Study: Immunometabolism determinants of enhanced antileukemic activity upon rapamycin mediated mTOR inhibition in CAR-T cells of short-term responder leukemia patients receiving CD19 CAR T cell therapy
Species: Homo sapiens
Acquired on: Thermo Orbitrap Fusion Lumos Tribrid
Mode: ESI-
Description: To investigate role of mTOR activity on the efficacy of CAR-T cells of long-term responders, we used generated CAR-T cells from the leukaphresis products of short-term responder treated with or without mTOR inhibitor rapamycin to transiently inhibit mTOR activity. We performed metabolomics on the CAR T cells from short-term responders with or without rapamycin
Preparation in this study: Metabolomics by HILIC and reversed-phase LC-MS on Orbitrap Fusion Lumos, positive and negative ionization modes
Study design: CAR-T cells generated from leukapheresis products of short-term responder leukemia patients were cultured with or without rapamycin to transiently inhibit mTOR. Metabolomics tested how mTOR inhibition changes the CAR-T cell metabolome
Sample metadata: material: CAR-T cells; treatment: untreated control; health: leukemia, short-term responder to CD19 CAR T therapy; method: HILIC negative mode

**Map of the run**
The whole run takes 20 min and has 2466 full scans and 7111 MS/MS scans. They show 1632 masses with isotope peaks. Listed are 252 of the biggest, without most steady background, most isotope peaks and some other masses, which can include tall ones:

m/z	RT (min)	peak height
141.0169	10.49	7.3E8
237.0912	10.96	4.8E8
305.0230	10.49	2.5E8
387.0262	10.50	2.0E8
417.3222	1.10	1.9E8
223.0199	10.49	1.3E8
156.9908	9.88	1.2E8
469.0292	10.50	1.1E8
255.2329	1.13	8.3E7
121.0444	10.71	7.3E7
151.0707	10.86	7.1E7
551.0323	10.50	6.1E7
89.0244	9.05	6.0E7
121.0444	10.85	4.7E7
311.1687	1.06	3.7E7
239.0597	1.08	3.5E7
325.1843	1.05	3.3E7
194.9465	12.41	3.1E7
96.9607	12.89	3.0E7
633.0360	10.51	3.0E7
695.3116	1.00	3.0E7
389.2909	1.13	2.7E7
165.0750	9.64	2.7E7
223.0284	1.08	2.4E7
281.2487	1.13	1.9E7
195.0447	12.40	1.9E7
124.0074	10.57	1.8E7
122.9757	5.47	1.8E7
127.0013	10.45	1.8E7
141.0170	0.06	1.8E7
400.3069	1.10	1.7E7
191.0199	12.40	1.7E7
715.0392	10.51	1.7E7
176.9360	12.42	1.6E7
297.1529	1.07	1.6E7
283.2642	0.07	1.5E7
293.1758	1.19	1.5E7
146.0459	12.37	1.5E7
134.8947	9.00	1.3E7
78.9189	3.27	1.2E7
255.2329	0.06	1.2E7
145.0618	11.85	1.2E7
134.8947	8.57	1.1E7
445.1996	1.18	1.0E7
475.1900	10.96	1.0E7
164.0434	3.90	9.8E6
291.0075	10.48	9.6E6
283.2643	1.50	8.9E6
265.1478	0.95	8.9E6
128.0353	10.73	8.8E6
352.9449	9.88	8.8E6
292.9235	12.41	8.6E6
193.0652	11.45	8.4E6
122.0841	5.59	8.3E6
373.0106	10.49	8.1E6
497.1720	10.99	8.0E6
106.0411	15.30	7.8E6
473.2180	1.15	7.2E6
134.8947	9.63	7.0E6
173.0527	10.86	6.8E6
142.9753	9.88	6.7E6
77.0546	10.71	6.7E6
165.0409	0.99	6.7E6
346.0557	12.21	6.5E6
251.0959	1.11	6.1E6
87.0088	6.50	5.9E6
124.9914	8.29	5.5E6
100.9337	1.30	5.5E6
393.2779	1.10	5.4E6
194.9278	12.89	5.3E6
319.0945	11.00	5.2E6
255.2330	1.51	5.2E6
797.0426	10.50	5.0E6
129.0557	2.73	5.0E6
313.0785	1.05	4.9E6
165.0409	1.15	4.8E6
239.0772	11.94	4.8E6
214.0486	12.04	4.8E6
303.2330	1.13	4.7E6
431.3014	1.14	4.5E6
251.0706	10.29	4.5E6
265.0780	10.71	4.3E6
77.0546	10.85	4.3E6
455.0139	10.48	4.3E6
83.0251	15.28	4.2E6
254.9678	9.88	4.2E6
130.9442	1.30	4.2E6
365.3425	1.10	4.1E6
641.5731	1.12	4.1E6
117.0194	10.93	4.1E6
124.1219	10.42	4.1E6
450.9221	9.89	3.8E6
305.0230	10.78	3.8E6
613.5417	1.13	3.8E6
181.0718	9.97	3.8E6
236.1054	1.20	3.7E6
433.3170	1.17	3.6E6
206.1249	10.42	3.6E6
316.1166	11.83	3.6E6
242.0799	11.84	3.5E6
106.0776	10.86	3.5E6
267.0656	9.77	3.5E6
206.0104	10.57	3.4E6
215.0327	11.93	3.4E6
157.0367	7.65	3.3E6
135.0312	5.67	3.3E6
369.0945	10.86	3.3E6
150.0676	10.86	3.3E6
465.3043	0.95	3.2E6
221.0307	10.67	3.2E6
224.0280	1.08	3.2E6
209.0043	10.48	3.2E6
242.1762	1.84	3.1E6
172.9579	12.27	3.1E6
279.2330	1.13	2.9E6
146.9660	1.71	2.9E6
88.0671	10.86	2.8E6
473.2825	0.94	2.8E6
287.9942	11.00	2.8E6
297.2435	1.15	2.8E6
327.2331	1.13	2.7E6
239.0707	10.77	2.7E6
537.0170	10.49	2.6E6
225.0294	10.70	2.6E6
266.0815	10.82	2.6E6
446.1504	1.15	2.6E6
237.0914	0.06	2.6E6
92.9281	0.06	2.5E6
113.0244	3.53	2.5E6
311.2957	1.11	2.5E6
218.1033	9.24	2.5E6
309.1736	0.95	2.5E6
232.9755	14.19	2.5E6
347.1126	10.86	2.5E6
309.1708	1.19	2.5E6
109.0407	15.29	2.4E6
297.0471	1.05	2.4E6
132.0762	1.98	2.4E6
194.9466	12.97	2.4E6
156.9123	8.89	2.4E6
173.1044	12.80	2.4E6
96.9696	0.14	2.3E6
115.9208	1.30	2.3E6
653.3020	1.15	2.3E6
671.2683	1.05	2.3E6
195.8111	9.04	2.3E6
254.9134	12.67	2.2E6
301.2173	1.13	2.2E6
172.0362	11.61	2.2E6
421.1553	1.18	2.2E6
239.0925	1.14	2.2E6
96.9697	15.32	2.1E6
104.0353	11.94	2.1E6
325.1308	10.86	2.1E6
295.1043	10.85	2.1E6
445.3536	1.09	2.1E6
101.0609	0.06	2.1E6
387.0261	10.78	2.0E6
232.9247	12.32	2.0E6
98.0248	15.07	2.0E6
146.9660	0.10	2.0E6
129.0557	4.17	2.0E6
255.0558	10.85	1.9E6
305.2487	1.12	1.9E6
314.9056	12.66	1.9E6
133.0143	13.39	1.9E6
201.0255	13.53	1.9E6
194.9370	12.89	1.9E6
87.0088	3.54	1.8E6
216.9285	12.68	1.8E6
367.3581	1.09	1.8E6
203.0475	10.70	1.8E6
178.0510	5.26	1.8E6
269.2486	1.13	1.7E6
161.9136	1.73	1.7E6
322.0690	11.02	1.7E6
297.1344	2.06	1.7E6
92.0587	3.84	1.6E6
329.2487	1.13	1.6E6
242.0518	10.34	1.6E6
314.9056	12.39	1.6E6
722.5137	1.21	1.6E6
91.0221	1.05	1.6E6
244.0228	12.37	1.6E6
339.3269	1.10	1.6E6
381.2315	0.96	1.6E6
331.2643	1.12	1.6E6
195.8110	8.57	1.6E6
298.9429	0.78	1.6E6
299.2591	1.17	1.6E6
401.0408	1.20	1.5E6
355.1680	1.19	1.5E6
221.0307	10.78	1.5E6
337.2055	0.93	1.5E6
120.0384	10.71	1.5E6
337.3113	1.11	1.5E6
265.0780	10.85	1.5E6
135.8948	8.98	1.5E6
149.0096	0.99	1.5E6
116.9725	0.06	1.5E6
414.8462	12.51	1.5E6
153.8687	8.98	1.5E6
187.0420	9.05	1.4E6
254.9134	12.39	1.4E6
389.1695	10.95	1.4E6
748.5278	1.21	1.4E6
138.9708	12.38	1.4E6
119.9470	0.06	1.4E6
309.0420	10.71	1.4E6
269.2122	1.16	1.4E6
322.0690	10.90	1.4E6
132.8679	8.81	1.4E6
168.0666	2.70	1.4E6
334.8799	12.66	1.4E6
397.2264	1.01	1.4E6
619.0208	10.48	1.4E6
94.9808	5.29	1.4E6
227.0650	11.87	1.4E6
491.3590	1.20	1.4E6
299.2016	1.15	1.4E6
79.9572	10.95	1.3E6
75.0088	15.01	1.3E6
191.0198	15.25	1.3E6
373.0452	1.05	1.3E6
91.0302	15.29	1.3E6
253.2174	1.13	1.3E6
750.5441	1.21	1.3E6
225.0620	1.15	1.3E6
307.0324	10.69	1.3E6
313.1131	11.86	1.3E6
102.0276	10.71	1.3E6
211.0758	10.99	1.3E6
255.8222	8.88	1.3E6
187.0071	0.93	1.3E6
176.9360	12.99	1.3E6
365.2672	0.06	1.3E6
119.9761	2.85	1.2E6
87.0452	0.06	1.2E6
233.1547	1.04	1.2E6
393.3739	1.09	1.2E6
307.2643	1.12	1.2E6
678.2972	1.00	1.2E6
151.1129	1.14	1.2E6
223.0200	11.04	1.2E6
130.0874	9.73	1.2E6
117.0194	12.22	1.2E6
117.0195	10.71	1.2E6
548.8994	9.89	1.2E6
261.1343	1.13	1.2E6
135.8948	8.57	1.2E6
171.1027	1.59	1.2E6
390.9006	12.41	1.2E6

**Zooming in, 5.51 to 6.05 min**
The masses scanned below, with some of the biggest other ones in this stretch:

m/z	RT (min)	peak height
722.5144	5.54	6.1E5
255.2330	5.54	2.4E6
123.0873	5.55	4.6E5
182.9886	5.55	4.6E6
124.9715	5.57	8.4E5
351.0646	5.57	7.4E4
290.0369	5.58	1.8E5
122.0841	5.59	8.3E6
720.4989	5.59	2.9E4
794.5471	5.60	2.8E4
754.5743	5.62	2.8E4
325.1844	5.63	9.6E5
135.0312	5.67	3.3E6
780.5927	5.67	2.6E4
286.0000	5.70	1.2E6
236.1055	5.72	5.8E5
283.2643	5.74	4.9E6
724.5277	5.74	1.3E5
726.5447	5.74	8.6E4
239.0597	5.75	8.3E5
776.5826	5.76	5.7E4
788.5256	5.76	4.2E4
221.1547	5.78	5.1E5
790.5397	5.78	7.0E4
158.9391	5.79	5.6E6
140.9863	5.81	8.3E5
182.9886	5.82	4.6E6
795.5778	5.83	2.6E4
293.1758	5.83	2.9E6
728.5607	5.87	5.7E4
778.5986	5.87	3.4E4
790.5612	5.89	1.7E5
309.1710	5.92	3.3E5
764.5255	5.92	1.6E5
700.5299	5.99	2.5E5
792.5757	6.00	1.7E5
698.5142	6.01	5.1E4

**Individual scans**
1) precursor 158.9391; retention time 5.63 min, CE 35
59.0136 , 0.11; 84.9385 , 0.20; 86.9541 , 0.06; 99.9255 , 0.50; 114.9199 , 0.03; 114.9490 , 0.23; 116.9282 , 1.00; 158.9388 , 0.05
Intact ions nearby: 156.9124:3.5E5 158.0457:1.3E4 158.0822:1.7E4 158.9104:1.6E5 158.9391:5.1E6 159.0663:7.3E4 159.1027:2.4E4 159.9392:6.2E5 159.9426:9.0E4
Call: Reads as inorganic or metal-containing ion.

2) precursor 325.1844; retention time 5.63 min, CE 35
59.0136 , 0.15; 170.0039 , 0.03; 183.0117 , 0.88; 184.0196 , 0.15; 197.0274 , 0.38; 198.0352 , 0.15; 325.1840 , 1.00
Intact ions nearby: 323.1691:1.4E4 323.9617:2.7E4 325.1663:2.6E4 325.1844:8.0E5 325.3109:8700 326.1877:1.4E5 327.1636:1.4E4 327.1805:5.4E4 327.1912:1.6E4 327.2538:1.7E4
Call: Tentatively 4-dodecan-6-ylbenzenesulfonic acid, CCCCCCC(CCCCC)c1ccc(S(=O)(=O)O)cc1 or a related isomer (C18H30O3S, [M-H]-).
Assigned peaks: 59.0136: C2H3O2-; 183.0117: C8H7O3S- loss of C10H22; 184.0196: C8H8O3S-•; 197.0274: C9H9O3S- loss of C9H20; 198.0352: C9H10O3S-•; 325.1840: precursor

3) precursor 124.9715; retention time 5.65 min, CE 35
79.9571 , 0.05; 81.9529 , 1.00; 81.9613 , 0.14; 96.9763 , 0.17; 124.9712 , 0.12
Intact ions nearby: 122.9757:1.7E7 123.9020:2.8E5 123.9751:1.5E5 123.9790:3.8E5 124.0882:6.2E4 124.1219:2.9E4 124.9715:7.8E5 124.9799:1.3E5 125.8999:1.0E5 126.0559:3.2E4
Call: Reads as inorganic or metal-containing ion.

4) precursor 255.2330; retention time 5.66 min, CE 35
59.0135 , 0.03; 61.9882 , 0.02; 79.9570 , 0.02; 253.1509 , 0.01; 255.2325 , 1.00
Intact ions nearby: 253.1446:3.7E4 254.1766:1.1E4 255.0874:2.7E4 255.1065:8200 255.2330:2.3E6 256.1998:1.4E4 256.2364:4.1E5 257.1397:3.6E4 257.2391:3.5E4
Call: Ion formula C16H31O2-; adduct and structure open.

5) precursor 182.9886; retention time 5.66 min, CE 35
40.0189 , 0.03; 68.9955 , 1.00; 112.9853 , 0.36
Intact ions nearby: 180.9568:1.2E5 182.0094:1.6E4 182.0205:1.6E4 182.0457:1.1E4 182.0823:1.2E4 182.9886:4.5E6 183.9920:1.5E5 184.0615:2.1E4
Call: Ion formula C3HF6O2-; adduct and structure open. This scan alone may not settle the call.
Assigned peaks: 68.9955: CF3- loss of C2HF3O2; 112.9853: C2F3O2- loss of CHF3

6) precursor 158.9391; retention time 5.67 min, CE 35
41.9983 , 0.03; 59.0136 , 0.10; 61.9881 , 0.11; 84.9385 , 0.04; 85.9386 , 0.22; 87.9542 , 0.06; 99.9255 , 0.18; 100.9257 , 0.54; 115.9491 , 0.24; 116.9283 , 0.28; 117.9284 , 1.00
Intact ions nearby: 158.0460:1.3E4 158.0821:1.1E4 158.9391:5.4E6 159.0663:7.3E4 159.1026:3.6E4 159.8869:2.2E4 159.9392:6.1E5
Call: Reads as inorganic or metal-containing ion.

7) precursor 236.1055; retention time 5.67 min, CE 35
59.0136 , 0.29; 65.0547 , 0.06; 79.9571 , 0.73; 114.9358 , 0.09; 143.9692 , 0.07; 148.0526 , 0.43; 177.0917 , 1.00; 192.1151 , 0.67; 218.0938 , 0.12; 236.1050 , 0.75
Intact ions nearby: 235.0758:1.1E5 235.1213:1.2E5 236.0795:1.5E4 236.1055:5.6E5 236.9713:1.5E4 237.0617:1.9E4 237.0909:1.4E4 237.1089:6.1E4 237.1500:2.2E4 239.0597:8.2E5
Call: Mass differences fit H2O to 218.0938, CO2 to 192.1151. Small ions: 59.0136 C2H3O2-.

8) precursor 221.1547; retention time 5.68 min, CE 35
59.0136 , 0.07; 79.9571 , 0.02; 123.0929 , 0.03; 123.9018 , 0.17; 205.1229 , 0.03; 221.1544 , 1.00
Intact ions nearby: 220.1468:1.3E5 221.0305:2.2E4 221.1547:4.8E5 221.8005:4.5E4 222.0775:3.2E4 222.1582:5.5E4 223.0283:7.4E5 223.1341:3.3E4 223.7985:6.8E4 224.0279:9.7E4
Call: Ion formula probably C14H21O2-.

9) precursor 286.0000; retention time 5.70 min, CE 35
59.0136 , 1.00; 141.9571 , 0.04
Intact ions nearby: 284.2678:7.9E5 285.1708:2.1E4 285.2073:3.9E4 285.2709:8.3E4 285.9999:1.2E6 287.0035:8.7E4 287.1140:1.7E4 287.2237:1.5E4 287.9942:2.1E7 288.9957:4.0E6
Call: Tentative formulas, best first: C6H10ClN3O6P-, score 0.20; C5H10N3O7P2-, score 0.14. Small ions: 59.0136 C2H3O2-.

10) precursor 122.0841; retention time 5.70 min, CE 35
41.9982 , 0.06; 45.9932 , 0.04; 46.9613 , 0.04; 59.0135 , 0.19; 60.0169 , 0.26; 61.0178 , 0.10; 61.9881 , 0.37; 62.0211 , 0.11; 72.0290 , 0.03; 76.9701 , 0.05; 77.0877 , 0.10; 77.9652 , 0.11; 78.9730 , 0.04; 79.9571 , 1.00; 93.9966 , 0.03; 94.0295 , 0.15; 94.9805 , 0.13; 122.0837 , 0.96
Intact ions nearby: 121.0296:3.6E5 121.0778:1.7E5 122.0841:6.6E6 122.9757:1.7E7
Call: No annotation.

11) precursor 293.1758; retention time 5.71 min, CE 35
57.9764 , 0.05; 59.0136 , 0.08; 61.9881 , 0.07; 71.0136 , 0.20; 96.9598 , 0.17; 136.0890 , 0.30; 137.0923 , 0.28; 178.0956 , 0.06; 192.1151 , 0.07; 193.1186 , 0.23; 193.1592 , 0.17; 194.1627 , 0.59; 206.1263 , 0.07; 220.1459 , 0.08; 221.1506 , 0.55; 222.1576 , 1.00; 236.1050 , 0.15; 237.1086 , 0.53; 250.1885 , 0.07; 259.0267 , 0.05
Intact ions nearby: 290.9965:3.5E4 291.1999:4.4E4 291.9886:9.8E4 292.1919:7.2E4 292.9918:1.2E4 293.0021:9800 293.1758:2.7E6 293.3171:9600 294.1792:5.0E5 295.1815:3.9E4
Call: Ion formula probably C17H25O4-. Some main peaks are unassigned, so the spectrum may be mixed.

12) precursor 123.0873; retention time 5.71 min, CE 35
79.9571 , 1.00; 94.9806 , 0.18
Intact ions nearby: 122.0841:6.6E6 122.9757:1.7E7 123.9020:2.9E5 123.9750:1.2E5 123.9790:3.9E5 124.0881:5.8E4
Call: Reads as inorganic or metal-containing ion. The spectrum may be mixed.

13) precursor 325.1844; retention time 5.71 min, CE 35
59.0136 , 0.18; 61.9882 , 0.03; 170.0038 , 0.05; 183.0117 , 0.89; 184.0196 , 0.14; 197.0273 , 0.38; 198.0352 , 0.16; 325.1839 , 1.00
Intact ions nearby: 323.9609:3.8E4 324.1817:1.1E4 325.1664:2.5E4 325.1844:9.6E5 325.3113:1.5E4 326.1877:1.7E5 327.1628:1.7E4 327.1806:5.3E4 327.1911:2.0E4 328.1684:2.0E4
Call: Tentatively 4-dodecan-6-ylbenzenesulfonic acid, CCCCCCC(CCCCC)c1ccc(S(=O)(=O)O)cc1 or a related isomer (C18H30O3S, [M-H]-).
Assigned peaks: 59.0136: C2H3O2-; 183.0117: C8H7O3S- loss of C10H22; 184.0196: C8H8O3S-•; 197.0273: C9H9O3S- loss of C9H20; 198.0352: C9H10O3S-•; 325.1839: precursor

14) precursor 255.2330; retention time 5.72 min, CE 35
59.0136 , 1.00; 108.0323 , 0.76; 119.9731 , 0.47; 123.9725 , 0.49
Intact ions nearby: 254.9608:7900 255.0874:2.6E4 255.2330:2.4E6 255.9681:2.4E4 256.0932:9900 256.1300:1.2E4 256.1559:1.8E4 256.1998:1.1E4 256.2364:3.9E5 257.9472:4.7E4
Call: Ion formula C16H31O2-; adduct and structure open. Some main peaks are unassigned, so the spectrum may be mixed.

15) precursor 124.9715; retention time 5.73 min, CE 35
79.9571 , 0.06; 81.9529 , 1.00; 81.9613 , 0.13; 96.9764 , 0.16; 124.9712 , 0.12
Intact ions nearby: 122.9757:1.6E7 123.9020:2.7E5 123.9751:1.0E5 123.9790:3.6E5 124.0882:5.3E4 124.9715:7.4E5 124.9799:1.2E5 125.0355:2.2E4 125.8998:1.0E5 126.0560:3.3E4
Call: Reads as inorganic or metal-containing ion.

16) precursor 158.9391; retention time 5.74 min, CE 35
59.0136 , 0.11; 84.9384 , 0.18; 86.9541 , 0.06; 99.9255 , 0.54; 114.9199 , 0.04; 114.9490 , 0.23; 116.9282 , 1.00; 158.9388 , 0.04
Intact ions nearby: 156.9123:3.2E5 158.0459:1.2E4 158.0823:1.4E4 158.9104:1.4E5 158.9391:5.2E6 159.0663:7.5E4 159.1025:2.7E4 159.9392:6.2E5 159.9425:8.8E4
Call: Reads as inorganic or metal-containing ion.

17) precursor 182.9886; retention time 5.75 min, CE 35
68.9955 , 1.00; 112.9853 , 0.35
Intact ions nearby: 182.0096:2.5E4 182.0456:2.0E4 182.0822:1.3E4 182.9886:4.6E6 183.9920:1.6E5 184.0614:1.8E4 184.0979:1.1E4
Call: Ion formula probably C3HF6O2-.
Assigned peaks: 68.9955: CF3- loss of C2HF3O2; 112.9853: C2F3O2- loss of CHF3

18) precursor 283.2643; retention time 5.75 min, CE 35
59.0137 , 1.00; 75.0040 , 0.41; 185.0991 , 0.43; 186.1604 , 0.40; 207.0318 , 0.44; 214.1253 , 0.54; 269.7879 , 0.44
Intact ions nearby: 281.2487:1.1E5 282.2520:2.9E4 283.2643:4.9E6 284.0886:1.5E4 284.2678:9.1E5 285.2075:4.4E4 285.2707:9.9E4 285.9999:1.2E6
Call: C18H35O2-; most likely C18H36O2 as [M-H]-. No structure assigned. Some main peaks are unassigned, so the spectrum may be mixed.

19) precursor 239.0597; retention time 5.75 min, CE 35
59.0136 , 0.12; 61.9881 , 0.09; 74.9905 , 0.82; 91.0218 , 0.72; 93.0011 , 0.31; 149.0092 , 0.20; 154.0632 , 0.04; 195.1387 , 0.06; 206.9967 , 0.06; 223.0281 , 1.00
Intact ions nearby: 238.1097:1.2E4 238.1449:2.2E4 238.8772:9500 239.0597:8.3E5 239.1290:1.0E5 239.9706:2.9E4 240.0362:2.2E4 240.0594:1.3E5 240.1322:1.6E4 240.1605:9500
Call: Tentative formulas, best first: C8H15O6S-, score 0.21. Mass differences fit C6H10O4 to 93.0011. Small ions: 59.0136 C2H3O2-.

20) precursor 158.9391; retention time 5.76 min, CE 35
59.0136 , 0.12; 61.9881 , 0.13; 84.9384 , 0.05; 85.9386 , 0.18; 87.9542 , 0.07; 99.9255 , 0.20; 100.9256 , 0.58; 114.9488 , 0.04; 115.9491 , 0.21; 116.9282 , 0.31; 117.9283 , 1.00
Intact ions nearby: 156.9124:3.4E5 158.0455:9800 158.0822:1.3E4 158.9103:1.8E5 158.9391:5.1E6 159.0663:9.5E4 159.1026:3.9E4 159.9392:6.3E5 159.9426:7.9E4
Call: Reads as inorganic or metal-containing ion.

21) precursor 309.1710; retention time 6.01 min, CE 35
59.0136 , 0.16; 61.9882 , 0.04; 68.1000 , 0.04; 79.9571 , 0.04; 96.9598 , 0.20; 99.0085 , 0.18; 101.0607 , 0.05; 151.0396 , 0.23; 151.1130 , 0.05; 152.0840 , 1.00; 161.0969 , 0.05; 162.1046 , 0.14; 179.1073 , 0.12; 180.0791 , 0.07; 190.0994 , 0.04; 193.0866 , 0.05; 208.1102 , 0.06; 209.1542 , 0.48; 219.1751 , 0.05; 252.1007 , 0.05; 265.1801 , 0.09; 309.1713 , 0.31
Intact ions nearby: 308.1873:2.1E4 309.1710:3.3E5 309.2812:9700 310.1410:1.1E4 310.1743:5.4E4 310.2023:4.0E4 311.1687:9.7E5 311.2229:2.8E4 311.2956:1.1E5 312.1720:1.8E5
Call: C17H25O5-; most likely C17H26O5 as [M-H]-. No structure assigned.
Assigned peaks: 59.0136: C2H3O2-; 99.0085: C4H3O3-; 101.0607: C5H9O2-; 151.0396: C8H7O3- loss of C9H18O2; 151.1130: C10H15O- loss of C7H10O4; 152.0840: C9H12O2-•; 161.0969: C11H13O- loss of C6H12O4; 162.1046: C11H14O-•; 179.1073: C11H15O2- loss of C6H10O3; 193.0866: C11H13O3- loss of C6H12O2; 209.1542: C13H21O2- loss of C4H4O3; 219.1751: C15H23O- loss of C2H2O4; 265.1801: C16H25O3- loss of CO2; 309.1713: precursor

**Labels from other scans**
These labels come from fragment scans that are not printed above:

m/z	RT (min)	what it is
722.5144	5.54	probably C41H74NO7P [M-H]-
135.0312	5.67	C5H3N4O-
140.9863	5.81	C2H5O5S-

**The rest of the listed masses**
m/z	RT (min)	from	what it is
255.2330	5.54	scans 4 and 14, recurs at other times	probably C16H31O2- (perhaps background, or a peak's tail)
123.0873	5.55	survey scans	probably an isotope peak of 122.0841
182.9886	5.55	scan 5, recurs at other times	probably C3HF6O2- (perhaps background, or a peak's tail)
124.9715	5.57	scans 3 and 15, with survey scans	probably an isotope peak of 122.9757
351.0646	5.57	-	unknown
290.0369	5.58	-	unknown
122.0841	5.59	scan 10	unknown
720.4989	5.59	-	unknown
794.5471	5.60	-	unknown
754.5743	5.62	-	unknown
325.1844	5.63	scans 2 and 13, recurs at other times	tentatively 4-dodecan-6-ylbenzenesulfonic acid or an isomer, C18H30O3S [M-H]-, usually a lab contaminant (perhaps background, or a peak's tail)
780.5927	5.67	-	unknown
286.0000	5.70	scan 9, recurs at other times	unknown (perhaps background, or a peak's tail)
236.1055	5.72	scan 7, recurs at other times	unknown (perhaps background, or a peak's tail)
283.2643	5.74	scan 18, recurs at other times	probably C18H36O2 [M-H]- (the spectrum may be mixed) (perhaps background, or a peak's tail)
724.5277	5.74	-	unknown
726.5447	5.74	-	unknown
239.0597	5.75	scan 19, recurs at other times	unknown (perhaps background, or a peak's tail)
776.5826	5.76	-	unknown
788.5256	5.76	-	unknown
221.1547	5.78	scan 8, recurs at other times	tentatively C14H21O2- (perhaps background, or a peak's tail)
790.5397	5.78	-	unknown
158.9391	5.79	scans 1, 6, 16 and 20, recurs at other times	probably an inorganic or metal-containing ion (perhaps background, or a peak's tail)
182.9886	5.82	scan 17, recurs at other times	tentatively C3HF6O2- (perhaps background, or a peak's tail)
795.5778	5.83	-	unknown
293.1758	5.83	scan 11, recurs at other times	tentatively C17H25O4- (the spectrum may be mixed) (perhaps background, or a peak's tail)
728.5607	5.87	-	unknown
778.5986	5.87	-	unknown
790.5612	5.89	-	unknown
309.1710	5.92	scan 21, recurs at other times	probably C17H26O5 [M-H]- (perhaps background, or a peak's tail)
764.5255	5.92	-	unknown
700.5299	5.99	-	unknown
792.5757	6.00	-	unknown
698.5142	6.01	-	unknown